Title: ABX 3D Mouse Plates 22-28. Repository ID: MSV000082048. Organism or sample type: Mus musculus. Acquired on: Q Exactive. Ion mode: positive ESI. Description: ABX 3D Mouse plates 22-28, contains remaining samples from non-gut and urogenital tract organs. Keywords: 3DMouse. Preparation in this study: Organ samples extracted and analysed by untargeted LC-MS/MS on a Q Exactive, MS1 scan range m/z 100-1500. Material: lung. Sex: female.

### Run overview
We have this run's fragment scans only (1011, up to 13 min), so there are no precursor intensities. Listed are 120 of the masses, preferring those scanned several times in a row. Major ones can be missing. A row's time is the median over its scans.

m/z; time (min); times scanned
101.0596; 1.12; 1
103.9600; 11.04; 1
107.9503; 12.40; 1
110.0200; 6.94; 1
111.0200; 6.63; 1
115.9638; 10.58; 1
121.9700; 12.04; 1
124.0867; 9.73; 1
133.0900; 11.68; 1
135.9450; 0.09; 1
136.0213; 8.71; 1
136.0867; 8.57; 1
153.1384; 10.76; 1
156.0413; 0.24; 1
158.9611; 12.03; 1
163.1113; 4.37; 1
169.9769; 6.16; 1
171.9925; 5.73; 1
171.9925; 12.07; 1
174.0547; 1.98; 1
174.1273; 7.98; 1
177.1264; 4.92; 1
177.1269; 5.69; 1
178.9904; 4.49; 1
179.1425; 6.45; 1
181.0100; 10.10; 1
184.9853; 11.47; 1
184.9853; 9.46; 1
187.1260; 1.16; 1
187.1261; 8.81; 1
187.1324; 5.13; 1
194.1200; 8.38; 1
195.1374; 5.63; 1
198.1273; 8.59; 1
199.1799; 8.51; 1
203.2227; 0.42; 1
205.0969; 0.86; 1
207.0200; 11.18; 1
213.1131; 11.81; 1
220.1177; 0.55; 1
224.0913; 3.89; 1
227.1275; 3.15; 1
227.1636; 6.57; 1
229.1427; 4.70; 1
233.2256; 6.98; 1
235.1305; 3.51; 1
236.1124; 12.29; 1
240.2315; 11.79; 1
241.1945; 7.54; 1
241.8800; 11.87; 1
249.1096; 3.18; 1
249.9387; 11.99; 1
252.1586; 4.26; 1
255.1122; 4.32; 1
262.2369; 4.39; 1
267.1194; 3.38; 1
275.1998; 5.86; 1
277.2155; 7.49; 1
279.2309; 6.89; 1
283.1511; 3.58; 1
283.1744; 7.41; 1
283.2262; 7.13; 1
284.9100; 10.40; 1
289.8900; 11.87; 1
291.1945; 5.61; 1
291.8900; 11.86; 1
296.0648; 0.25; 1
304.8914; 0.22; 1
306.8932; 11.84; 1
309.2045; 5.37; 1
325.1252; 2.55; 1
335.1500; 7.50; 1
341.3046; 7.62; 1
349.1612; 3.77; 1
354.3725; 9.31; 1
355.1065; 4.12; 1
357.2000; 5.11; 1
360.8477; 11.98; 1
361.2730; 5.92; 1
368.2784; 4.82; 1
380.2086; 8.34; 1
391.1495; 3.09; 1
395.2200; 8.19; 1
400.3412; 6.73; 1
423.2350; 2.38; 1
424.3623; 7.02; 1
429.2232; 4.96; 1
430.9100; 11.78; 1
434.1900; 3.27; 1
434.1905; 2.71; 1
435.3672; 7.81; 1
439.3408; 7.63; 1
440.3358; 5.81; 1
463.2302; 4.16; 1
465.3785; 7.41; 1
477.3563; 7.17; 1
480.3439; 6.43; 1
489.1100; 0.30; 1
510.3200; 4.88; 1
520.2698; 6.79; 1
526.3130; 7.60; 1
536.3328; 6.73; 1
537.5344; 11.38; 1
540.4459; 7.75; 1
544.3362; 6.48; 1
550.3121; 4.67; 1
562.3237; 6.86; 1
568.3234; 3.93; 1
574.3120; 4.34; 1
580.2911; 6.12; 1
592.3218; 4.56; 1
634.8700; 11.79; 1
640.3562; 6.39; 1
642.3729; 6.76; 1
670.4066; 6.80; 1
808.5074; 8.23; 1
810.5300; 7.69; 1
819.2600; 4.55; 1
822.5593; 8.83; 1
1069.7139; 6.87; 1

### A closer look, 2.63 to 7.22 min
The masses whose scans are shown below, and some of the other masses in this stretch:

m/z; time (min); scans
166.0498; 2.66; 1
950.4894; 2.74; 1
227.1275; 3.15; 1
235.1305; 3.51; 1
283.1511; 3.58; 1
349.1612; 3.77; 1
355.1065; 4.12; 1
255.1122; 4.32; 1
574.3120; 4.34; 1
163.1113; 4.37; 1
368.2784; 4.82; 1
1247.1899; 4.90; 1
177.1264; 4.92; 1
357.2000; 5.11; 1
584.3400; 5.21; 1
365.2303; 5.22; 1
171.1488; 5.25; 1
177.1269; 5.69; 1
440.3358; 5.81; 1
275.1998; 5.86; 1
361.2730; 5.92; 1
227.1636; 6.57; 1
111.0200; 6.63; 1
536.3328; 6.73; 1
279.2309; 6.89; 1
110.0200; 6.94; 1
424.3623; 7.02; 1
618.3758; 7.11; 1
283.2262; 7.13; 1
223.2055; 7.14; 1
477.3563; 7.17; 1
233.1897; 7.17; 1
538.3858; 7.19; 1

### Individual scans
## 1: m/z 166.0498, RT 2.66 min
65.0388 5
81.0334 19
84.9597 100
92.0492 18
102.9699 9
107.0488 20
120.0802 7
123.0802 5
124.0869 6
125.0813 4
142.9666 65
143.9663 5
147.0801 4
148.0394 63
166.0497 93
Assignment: Reads as calcium adduct ion (CaC2H12N3O3+). (p = 0.58)

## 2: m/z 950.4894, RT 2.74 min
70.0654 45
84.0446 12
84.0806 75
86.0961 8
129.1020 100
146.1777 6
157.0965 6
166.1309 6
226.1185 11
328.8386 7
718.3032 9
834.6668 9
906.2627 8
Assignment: Fragments with one fitting formula: 129.1020 C6H13N2O+, 86.0961 C5H12N+, 84.0806 C5H10N+, 84.0446 C4H6NO+, 70.0654 C4H8N+. Commonly read as 84.0806 (lysine or pipecolate immonium), 70.0654 (proline immonium), though other structures fit. No formula scored well. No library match.

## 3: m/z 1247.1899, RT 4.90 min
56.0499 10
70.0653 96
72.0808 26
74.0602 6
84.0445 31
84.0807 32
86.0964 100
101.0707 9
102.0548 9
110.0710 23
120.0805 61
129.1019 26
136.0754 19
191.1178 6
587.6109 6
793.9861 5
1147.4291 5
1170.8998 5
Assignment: Fragments with one fitting formula: 136.0754 C8H10NO+, 129.1019 C6H13N2O+, 120.0805 C8H10N+, 110.0710 C5H8N3+, 102.0548 C4H8NO2+, 101.0707 C4H9N2O+, 86.0964 C5H12N+, 84.0807 C5H10N+, 84.0445 C4H6NO+, 74.0602 C3H8NO+, 72.0808 C4H10N+, 70.0653 C4H8N+, 56.0499 C3H6N+. Commonly read as 136.0754 (tyrosine immonium), 120.0805 (phenylalanine immonium), 110.0710 (histidine immonium), though other structures fit. No formula scored well. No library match.

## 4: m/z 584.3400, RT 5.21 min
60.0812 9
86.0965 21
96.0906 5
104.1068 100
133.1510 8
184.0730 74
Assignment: Fragments with one fitting formula: 104.1068 C5H14NO+, 86.0965 C5H12N+, 60.0812 C3H10N+. Commonly read as 104.1068 (choline), though other structures fit. Ranked ion formulas (unconfirmed): C30H50NO10+ 0.17. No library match.

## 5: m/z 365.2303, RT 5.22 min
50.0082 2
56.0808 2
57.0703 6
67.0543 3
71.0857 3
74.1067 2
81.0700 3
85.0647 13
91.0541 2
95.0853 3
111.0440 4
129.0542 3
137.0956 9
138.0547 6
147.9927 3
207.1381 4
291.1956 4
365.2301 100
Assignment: Tentative composition C21H33O5+. A better scan would help confirm this. (p = 0.68).
Peaks: 365.2301 = C21H33O5+ (precursor); 291.1956 = C18H27O3+; 207.1381 = C13H19O2+; 137.0956 = C9H13O+; 129.0542 = C6H9O3+; 111.0440 = C6H7O2+; 95.0853 = C7H11+; 91.0541 = C7H7+; 85.0647 = C5H9O+; 81.0700 = C6H9+; 71.0857 = C5H11+; 67.0543 = C5H7+; 57.0703 = C4H9+

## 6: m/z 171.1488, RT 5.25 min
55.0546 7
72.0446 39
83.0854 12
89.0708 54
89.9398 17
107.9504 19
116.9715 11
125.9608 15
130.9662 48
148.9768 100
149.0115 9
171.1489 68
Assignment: Tentative composition C9H19N2O+. Much of the strong signal is not assigned to this ion.

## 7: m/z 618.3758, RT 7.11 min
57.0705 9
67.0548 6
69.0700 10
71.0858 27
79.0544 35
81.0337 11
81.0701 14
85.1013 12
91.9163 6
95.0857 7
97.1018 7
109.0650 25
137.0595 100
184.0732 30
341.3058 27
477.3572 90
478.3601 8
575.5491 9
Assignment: Ion formula C31H57NO9P+; adduct and structure open. (p = 0.91). Likely class: Glycerophospholipids.
Peaks: 477.3572 = C29H49O5+; 341.3058 = C21H41O3+; 184.0732 = C5H15NO4P+; 137.0595 = C8H9O2+; 109.0650 = C7H9O+; 97.1018 = C7H13+; 95.0857 = C7H11+; 85.1013 = C6H13+; 81.0701 = C6H9+; 81.0337 = C5H5O+; 79.0544 = C6H7+; 71.0858 = C5H11+; 69.0700 = C5H9+; 67.0548 = C5H7+; 57.0705 = C4H9+

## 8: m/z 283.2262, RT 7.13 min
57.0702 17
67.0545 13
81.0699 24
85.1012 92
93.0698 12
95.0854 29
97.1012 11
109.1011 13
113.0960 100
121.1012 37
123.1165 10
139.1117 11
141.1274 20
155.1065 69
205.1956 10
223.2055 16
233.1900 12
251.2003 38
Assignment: Ion formula C17H31O3+; adduct and structure open. (p = 1.00).
Peaks: 251.2003 = C16H27O2+; 233.1900 = C16H25O+; 223.2055 = C15H27O+; 205.1956 = C15H25+; 155.1065 = C9H15O2+; 141.1274 = C9H17O+; 139.1117 = C9H15O+; 123.1165 = C9H15+; 121.1012 = C9H13+; 113.0960 = C7H13O+; 109.1011 = C8H13+; 97.1012 = C7H13+; 95.0854 = C7H11+; 93.0698 = C7H9+; 85.1012 = C6H13+; 81.0699 = C6H9+; 67.0545 = C5H7+; 57.0702 = C4H9+

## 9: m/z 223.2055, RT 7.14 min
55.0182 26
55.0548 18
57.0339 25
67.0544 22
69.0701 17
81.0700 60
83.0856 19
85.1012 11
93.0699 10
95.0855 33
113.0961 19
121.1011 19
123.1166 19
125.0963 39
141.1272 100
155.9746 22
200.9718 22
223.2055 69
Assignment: Ion formula C15H27O+; adduct and structure open. (p = 1.00).
Peaks: 223.2055 = C15H27O+ (precursor); 141.1272 = C9H17O+; 125.0963 = C8H13O+; 123.1166 = C9H15+; 121.1011 = C9H13+; 113.0961 = C7H13O+; 95.0855 = C7H11+; 93.0699 = C7H9+; 85.1012 = C6H13+; 83.0856 = C6H11+; 81.0700 = C6H9+; 69.0701 = C5H9+; 67.0544 = C5H7+; 57.0339 = C3H5O+; 55.0548 = C4H7+; 55.0182 = C3H3O+

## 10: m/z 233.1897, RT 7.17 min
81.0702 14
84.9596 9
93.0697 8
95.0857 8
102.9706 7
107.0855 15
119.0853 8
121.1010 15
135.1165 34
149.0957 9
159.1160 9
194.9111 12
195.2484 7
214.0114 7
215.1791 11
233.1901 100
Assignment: Ion formula C16H25O+; adduct and structure open. (p = 1.00).
Peaks: 233.1901 = C16H25O+ (precursor); 215.1791 = C16H23+; 159.1160 = C12H15+; 149.0957 = C10H13O+; 135.1165 = C10H15+; 121.1010 = C9H13+; 119.0853 = C9H11+; 107.0855 = C8H11+; 95.0857 = C7H11+; 93.0697 = C7H9+; 81.0702 = C6H9+

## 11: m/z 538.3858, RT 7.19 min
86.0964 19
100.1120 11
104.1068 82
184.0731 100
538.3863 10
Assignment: LPC 19:0, C27H56NO7P, [M+H]+; lysophosphatidylcholine by its class-specific fragments.
Peaks: 538.3863 = C27H57NO7P+ (precursor); 184.0731 = C5H15NO4P+; 104.1068 = C5H14NO+; 100.1120 = C6H14N+; 86.0964 = C5H12N+

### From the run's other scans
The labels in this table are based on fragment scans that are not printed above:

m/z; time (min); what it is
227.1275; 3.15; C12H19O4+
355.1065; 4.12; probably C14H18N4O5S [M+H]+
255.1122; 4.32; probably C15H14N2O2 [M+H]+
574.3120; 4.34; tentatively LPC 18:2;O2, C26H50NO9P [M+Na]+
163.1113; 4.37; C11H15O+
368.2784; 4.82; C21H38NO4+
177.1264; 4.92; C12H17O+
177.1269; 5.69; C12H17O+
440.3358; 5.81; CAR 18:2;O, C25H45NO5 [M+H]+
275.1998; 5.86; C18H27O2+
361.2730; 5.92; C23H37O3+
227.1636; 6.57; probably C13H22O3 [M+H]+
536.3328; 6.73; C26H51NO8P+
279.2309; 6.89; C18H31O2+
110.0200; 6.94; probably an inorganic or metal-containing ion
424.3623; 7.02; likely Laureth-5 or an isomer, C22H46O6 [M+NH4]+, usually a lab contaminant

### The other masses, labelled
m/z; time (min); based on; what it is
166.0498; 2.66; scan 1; probably a calcium adduct ion
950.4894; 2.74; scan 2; unknown
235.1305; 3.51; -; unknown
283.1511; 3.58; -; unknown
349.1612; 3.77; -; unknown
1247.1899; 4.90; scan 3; unknown
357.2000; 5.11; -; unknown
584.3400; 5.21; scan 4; unknown
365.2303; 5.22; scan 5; tentatively C21H33O5+
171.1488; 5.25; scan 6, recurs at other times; tentatively C9H19N2O+ (the spectrum may be mixed) (perhaps background, or a peak's tail)
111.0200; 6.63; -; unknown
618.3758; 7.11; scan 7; C31H57NO9P+
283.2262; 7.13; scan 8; C17H31O3+
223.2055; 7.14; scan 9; C15H27O+
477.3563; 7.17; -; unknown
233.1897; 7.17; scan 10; C16H25O+
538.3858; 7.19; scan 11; LPC 19:0, C27H56NO7P [M+H]+